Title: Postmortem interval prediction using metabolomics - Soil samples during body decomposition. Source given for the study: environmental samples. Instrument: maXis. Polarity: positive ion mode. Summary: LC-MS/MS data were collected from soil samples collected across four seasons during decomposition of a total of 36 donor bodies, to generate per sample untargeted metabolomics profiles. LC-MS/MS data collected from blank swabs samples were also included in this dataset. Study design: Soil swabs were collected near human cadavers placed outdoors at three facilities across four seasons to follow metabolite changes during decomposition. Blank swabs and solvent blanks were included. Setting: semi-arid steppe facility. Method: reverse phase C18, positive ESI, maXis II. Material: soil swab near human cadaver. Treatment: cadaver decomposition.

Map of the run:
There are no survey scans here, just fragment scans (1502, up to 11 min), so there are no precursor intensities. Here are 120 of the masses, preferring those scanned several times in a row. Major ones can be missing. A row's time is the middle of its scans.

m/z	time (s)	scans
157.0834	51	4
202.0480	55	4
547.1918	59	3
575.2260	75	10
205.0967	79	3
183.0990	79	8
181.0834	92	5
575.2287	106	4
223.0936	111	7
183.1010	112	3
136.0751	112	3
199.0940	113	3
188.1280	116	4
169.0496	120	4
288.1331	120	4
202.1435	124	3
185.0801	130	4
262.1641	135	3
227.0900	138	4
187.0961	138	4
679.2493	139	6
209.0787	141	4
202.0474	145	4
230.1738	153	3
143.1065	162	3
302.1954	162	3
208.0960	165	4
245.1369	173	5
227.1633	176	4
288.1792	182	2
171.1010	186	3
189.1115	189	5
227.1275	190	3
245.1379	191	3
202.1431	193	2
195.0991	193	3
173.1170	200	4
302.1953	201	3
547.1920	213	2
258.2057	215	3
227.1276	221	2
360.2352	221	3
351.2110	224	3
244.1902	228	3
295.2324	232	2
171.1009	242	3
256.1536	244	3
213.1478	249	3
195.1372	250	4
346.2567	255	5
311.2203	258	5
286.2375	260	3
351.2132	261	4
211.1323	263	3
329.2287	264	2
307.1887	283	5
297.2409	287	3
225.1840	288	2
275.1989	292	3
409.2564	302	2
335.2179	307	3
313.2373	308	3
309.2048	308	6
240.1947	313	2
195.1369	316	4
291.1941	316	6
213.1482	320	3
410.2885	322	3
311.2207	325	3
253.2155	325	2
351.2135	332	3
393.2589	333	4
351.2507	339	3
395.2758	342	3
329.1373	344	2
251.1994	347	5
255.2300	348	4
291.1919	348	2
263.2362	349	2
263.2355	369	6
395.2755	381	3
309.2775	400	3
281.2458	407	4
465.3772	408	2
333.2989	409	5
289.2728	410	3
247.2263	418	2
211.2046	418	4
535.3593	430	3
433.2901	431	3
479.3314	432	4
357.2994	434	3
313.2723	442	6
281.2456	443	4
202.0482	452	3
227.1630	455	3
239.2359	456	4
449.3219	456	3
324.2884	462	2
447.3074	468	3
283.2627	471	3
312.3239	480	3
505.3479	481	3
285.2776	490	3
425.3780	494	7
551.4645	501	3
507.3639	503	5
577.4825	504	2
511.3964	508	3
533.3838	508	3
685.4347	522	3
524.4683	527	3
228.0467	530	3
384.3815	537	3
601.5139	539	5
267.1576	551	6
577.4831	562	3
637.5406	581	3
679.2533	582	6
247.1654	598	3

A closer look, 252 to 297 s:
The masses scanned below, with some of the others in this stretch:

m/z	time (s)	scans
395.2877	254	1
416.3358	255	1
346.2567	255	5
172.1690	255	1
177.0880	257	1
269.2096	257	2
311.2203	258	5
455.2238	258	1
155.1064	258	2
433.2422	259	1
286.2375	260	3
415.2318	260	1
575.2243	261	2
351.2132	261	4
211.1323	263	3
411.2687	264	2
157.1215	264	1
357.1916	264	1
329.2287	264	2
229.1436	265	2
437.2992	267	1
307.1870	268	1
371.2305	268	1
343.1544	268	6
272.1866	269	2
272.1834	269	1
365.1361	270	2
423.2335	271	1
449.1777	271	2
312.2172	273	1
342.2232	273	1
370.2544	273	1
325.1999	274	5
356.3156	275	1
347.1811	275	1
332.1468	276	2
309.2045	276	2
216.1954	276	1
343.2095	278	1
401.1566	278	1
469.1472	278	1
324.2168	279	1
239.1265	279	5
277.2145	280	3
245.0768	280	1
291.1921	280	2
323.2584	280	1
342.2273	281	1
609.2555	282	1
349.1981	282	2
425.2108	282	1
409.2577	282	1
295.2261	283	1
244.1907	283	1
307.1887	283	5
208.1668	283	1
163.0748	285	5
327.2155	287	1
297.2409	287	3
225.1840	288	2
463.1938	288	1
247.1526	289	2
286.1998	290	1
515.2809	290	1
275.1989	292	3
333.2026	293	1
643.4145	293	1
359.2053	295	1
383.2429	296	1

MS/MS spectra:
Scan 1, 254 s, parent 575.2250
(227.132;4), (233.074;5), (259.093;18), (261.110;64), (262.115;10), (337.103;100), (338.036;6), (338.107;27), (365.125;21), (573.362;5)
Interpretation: Ion formula probably C31H36NaO9+.
Assigned peaks: 365.125: C18H21O8+; 337.103: C18H18NaO5+; 259.093: C13H16NaO4+

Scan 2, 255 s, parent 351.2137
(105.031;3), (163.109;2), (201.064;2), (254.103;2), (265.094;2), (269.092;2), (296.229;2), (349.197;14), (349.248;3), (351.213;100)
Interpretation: Ion formula probably C18H32NaO5+. Another ion of the same compound would help confirm this.

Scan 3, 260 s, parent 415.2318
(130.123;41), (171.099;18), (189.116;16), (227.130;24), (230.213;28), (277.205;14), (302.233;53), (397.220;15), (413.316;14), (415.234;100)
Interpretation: Mass differences fit H2O to 397.220. Tentative formulas, best first: C22H31N4O4+, score 0.13.

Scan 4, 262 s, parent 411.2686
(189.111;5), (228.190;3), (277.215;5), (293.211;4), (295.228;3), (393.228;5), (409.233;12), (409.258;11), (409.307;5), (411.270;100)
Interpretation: No confident match or formula.

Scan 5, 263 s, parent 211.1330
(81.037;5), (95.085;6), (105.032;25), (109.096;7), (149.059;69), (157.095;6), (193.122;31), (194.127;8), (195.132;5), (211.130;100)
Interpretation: Ion formula probably C12H19O3+.
Assigned peaks: 193.122: C12H17O2+ (H2O lost); 149.059: C9H9O2+; 105.032: C7H5O+; 95.085: C7H11+

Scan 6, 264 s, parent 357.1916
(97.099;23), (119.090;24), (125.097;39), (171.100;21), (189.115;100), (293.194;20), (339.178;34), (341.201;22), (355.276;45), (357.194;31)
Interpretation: Not annotated.

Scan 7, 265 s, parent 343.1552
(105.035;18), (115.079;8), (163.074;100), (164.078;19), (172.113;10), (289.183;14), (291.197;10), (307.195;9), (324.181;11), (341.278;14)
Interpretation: [M+H]+ of C20H22O5; probably Di(propylene glycol) dibenzoate, CC(COCC(C)OC(=O)c1ccccc1)OC(=O)c1ccccc1 or a near isomer.
Ranked candidates for C20H22O5 [M+H]+: Di(propylene glycol) dibenzoate, CC(COCC(C)OC(=O)c1ccccc1)OC(=O)c1ccccc1 0.43; 2-(2-benzoyloxypropoxy)propyl benzoate, CC(COC(=O)c1ccccc1)OCC(C)OC(=O)c1ccccc1 0.04; something else 0.53
Assigned peaks: 163.074: C10H11O2+; 105.035: C7H5O+

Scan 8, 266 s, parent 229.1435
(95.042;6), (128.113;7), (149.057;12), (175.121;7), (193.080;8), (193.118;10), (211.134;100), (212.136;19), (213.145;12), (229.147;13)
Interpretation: Ion formula probably C12H21O4+. A better scan would help confirm this.
Assigned peaks: 211.134: C12H19O3+ (H2O lost)

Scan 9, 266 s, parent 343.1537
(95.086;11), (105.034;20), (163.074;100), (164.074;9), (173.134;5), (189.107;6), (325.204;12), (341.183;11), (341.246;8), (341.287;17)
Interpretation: [M+H]+ of C20H22O5; best candidate, uncertain: Di(propylene glycol) dibenzoate, CC(COCC(C)OC(=O)c1ccccc1)OC(=O)c1ccccc1.
Ranked candidates for C20H22O5 [M+H]+: Di(propylene glycol) dibenzoate, CC(COCC(C)OC(=O)c1ccccc1)OC(=O)c1ccccc1 0.54; 2-(2-benzoyloxypropoxy)propyl benzoate, CC(COC(=O)c1ccccc1)OCC(C)OC(=O)c1ccccc1 0.07; 3-(3-benzoyloxypropoxy)propyl benzoate, O=C(OCCCOCCCOC(=O)c1ccccc1)c1ccccc1 0.05; something else 0.34
Assigned peaks: 173.134: C13H17+; 163.074: C10H11O2+; 105.034: C7H5O+; 95.086: C7H11+

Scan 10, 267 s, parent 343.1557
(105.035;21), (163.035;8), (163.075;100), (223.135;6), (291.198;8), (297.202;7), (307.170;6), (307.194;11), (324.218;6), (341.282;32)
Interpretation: [M+H]+ of C20H22O5; a weak lead is Di(propylene glycol) dibenzoate, CC(COCC(C)OC(=O)c1ccccc1)OC(=O)c1ccccc1 or something close to it.
Ranked candidates for C20H22O5 [M+H]+: Di(propylene glycol) dibenzoate, CC(COCC(C)OC(=O)c1ccccc1)OC(=O)c1ccccc1 0.43; something else 0.57
Assigned peaks: 223.135: C13H19O3+; 163.075: C10H11O2+; 105.035: C7H5O+

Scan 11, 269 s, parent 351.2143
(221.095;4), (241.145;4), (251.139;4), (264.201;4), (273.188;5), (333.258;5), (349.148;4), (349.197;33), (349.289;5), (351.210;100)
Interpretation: Ion formula probably C18H32NaO5+. Another ion of the same compound would help confirm this.

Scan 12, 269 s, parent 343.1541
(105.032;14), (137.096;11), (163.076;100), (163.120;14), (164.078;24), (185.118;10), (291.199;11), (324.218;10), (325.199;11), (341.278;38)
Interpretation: [M+H]+ of C20H22O5; a weak lead is Di(propylene glycol) dibenzoate, CC(COCC(C)OC(=O)c1ccccc1)OC(=O)c1ccccc1 or something close to it.
Ranked candidates for C20H22O5 [M+H]+: Di(propylene glycol) dibenzoate, CC(COCC(C)OC(=O)c1ccccc1)OC(=O)c1ccccc1 0.40; something else 0.60
Assigned peaks: 185.118: C10H17O3+; 163.076: C10H11O2+; 137.096: C9H13O+; 105.032: C7H5O+

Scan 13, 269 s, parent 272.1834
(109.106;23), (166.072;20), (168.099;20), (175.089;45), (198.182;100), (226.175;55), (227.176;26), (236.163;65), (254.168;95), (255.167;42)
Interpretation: Mass differences fit 2 H2O to 236.163, C2H2O3 to 198.182.

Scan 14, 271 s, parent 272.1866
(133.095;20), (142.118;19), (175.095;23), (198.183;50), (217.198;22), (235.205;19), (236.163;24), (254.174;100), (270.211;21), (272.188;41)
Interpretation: Ion formula probably C14H26NO4+.

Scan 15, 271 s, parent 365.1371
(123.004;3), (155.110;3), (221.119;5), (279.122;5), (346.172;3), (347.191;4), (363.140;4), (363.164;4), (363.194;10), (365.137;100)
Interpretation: Ion formula probably C20H22NaO5+. Another ion of the same compound would help confirm this.

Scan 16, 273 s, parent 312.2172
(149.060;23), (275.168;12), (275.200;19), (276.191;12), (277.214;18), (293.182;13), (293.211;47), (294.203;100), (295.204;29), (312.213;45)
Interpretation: Ion formula probably C17H30NO4+.

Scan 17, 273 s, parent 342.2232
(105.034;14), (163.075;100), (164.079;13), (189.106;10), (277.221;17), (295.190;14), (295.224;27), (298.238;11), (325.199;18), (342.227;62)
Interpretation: Ion formula probably C18H32NO5+. A better scan would help confirm this.
Ranked candidates for C18H28O5 [M+NH4]+: CC(C)OCC(C)OCCOCC(C)OC(=O)c1ccccc1 0.14; something else 0.86
Assigned peaks: 342.227: C18H32NO5+ precursor; 325.199: C18H29O5+ (NH3 lost); 298.238: C17H32NO3+ (CO2 lost); 295.190: C17H27O4+ (CH5NO lost); 163.075: C10H11O2+; 105.034: C7H5O+

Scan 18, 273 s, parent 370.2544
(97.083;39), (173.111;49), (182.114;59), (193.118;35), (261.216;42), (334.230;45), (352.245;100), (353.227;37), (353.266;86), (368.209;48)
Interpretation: Mass differences fit NH3 to 353.227, H2O to 352.245.

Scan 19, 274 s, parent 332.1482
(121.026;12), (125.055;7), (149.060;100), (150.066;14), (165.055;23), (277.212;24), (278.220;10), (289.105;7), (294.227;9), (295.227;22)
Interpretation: Ion formula probably C18H22NO5+.
Assigned peaks: 289.105: C16H17O5+ (C2H5N lost); 165.055: C9H9O3+; 149.060: C9H9O2+

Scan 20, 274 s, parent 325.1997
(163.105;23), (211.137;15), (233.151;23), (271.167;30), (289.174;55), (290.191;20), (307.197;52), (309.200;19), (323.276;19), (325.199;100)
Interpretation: Mass differences fit 3 H2O to 271.167.

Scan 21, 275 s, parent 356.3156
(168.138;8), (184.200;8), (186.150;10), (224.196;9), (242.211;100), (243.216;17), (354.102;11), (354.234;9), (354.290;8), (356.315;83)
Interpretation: Ion formula probably C21H42NO3+.
Ranked candidates for C21H41NO3 [M+H]+: 2-[[(E)-2-hydroxyoct-4-enyl]-dipentylazaniumyl]propanoate, CCCC=CCC(O)C[N+](CCCCC)(CCCCC)C(C)C(=O)[O-] 0.12; 2-[2-hydroxyoct-7-enyl(dipentyl)azaniumyl]propanoate, C=CCCCCC(O)C[N+](CCCCC)(CCCCC)C(C)C(=O)[O-] 0.12; 2-[[(E)-2-hydroxyoct-6-enyl]-dipentylazaniumyl]propanoate, CC=CCCCC(O)C[N+](CCCCC)(CCCCC)C(C)C(=O)[O-] 0.11; 2-[[(E)-2-hydroxyoct-3-enyl]-dipentylazaniumyl]propanoate, CCCCC=CC(O)C[N+](CCCCC)(CCCCC)C(C)C(=O)[O-] 0.09; 2-[[(E)-2-hydroxyoct-5-enyl]-dipentylazaniumyl]propanoate, CCC=CCCC(O)C[N+](CCCCC)(CCCCC)C(C)C(=O)[O-] 0.08; something else 0.48
Assigned peaks: 356.315: C21H42NO3+ precursor; 242.211: C14H28NO2+; 186.150: C10H20NO2+; 168.138: C10H18NO+

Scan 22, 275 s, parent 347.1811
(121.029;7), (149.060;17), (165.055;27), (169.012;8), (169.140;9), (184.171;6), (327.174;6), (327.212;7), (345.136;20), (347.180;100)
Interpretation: Ion formula probably C18H28NaO5+. Another ion of the same compound would help confirm this.

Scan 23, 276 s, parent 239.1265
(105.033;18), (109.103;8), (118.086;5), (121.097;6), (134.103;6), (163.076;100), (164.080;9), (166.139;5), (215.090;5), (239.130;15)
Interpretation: Likely formula C13H18O4 ([M+H]+, ion C13H19O4+). Likely class: Benzene and substituted derivatives. A better scan would help confirm this.
Ranked candidates for C13H18O4 [M+H]+: 1-(2-hydroxypropoxy)propan-2-yl benzoate, CC(O)COCC(C)OC(=O)c1ccccc1 0.17; 1-(1-hydroxypropan-2-yloxy)propan-2-yl benzoate, CC(CO)OCC(C)OC(=O)c1ccccc1 0.08; 2-(2-hydroxypropoxy)propyl benzoate, CC(O)COC(C)COC(=O)c1ccccc1 0.08; 3-(3-hydroxypropoxy)propyl benzoate, O=C(OCCCOCCCO)c1ccccc1 0.05; 2-(1-hydroxypropan-2-yloxy)propyl benzoate, CC(CO)OC(C)COC(=O)c1ccccc1 0.04; something else 0.58
Assigned peaks: 239.130: C13H19O4+ precursor; 163.076: C10H11O2+ (C3H8O2 lost); 109.103: C8H13+; 105.033: C7H5O+

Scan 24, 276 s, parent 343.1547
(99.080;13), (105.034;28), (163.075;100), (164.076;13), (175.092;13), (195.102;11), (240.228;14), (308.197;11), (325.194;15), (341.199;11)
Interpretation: [M+H]+ of C20H22O5; probably Di(propylene glycol) dibenzoate, CC(COCC(C)OC(=O)c1ccccc1)OC(=O)c1ccccc1 or a near isomer.
Ranked candidates for C20H22O5 [M+H]+: Di(propylene glycol) dibenzoate, CC(COCC(C)OC(=O)c1ccccc1)OC(=O)c1ccccc1 0.43; 2-(2-benzoyloxypropoxy)propyl benzoate, CC(COC(=O)c1ccccc1)OCC(C)OC(=O)c1ccccc1 0.06; 3-(3-benzoyloxypropoxy)propyl benzoate, O=C(OCCCOCCCOC(=O)c1ccccc1)c1ccccc1 0.05; something else 0.46
Assigned peaks: 195.102: C11H15O3+; 163.075: C10H11O2+; 105.034: C7H5O+; 99.080: C6H11O+

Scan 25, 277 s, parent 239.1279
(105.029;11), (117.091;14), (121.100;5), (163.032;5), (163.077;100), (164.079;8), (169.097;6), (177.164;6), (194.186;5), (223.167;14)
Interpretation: Likely formula C13H18O4 ([M+H]+, ion C13H19O4+). Likely class: Benzene and substituted derivatives. A better scan would help confirm this.
Assigned peaks: 163.077: C10H11O2+ (C3H8O2 lost); 121.100: C9H13+; 117.091: C6H13O2+

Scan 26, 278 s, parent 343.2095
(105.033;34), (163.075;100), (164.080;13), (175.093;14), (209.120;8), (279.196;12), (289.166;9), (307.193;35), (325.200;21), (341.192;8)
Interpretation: Mass differences fit H2O to 325.200, CH2O2 + H2O to 279.196. Tentative formulas, best first: C19H27N4O2+, score 0.09.

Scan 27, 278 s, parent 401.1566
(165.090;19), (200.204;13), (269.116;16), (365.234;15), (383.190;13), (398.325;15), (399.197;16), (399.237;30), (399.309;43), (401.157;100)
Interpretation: Mass differences fit C5H8O4 to 269.116.

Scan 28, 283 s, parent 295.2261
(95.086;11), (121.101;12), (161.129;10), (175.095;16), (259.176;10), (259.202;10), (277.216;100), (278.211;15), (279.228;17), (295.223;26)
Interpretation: The ion is C18H31O3+. Likely class: Fatty Acyls.
Assigned peaks: 277.216: C18H29O2+ (H2O lost); 121.101: C9H13+; 95.086: C7H11+

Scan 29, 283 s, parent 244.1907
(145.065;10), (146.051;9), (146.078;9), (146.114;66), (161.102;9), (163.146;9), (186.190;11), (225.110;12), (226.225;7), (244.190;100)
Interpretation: No confident match or formula.

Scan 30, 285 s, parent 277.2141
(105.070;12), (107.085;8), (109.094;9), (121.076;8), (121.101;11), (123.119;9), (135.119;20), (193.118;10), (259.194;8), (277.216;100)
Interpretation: Ion formula probably C18H29O2+. A better scan would help confirm this.

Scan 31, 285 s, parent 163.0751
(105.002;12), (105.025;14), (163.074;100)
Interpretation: Ion formula probably C10H11O2+. A better scan would help confirm this.

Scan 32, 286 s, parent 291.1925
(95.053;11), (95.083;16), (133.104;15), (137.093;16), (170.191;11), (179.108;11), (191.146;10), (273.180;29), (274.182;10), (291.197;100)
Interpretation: Ion formula probably C18H27O3+. A better scan would help confirm this.

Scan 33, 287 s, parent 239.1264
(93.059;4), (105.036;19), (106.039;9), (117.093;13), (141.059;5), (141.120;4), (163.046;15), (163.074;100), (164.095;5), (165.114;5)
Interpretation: Likely formula C13H18O4 ([M+H]+, ion C13H19O4+). Likely class: Benzene and substituted derivatives. A better scan would help confirm this.
Ranked candidates for C13H18O4 [M+H]+: 1-(2-hydroxypropoxy)propan-2-yl benzoate, CC(O)COCC(C)OC(=O)c1ccccc1 0.29; 1-(1-hydroxypropan-2-yloxy)propan-2-yl benzoate, CC(CO)OCC(C)OC(=O)c1ccccc1 0.06; something else 0.65
Assigned peaks: 163.074: C10H11O2+ (C3H8O2 lost); 117.093: C6H13O2+

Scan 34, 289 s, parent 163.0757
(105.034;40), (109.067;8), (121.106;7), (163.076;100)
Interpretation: Ion formula probably C10H11O2+. Possibly formed in the source.
Assigned peaks: 163.076: C10H11O2+ precursor; 105.034: C7H5O+ (C3H6O lost)

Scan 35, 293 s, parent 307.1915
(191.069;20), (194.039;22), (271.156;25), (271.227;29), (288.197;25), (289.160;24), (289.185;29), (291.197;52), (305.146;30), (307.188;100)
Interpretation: Ion formula probably C18H27O4+. A better scan would help confirm this. Some main peaks are unassigned, so the spectrum may be mixed.

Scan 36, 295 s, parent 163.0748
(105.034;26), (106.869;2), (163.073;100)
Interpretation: The ion is C10H11O2+. A better scan would help confirm this.
Ranked candidates: Benzoylacetone, CC(=O)CC(=O)c1ccccc1 as [M+H]+ 0.21; Allyl benzoate, C=CCOC(=O)c1ccccc1 as [M+H]+ 0.09; 3-hydroxypropyl benzoate, O=C(OCCCO)c1ccccc1 as [M+H-H2O]+ 0.08; something else 0.62
Assigned peaks: 105.034: C7H5O+ (C3H6O lost)

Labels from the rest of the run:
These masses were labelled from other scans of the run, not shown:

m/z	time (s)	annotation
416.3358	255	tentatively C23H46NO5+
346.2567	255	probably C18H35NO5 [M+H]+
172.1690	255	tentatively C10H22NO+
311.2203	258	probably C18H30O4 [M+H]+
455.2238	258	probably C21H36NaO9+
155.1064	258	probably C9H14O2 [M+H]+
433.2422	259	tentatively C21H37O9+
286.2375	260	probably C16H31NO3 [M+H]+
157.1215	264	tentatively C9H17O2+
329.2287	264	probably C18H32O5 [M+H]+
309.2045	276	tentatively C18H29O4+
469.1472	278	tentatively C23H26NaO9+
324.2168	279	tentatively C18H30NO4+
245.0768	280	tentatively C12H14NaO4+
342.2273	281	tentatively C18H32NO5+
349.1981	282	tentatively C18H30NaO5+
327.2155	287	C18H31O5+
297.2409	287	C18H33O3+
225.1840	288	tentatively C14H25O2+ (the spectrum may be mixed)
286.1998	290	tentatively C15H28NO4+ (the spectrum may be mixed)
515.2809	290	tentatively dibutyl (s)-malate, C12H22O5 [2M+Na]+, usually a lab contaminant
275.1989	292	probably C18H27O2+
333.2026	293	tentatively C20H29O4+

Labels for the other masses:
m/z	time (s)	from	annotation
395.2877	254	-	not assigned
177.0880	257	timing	probably [M+Na]+ of the molecule that gives 155.1064 (C9H14O2)
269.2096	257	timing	probably [M+H-NH3]+ of the molecule that gives 286.2375 (C16H31NO3)
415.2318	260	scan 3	not assigned
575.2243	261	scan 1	tentatively C31H36NaO9+
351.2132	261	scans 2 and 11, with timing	probably [M+Na]+ of the molecule that gives 329.2287 (C18H32O5)
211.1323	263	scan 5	tentatively C12H19O3+
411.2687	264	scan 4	not assigned
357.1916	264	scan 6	not assigned
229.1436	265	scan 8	tentatively C12H21O4+
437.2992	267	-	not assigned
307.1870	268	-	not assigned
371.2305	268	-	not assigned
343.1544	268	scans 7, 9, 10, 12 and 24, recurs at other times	likely Di(propylene glycol) dibenzoate or an isomer, C20H22O5 [M+H]+, usually a lab contaminant (perhaps background, or a peak's tail)
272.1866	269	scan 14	tentatively C14H26NO4+
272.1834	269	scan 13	not assigned
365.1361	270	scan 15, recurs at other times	tentatively C20H22NaO5+ (perhaps background, or a peak's tail)
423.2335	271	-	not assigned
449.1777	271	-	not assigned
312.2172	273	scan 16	tentatively C17H30NO4+
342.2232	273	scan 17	tentatively C18H32NO5+
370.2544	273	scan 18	not assigned
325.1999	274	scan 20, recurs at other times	not assigned (perhaps background, or a peak's tail)
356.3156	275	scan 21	tentatively C21H42NO3+
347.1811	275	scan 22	tentatively C18H28NaO5+
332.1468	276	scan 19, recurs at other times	tentatively C18H22NO5+ (perhaps background, or a peak's tail)
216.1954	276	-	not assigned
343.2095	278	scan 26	not assigned
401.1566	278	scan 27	not assigned
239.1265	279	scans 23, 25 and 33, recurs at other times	probably C13H18O4 [M+H]+ (perhaps background, or a peak's tail)
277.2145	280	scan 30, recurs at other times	tentatively C18H29O2+ (perhaps background, or a peak's tail)
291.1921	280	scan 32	tentatively C18H27O3+
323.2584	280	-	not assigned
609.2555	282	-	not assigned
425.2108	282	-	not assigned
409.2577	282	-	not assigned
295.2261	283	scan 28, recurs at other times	C18H31O3+ (perhaps background, or a peak's tail)
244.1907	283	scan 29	not assigned
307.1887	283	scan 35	tentatively C18H27O4+ (the spectrum may be mixed)
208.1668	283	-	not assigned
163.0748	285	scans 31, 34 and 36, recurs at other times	tentatively C10H11O2+ (perhaps background, or a peak's tail)
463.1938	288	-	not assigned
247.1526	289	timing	probably [M+H]+ of the molecule that gives 515.2809 (tentatively dibutyl (s)-malate), usually a lab contaminant
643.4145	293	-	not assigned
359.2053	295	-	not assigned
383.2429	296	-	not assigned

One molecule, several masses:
- At 258 s, 2 masses probably come from one molecule, C9H14O2: 155.1064 [M+H]+ and 177.0880 [M+Na]+.
- At 260 s, 2 masses probably come from one molecule, C16H31NO3: 286.2375 [M+H]+ and 269.2096 [M+H-NH3]+.
- At 264 s, 2 masses probably come from one molecule, C18H32O5: 329.2287 [M+H]+ and 351.2132 [M+Na]+.
- At 290 s, 2 masses probably come from one molecule, tentatively dibutyl (s)-malate (C12H22O5), usually a lab contaminant: 515.2809 [2M+Na]+ and 247.1526 [M+H]+.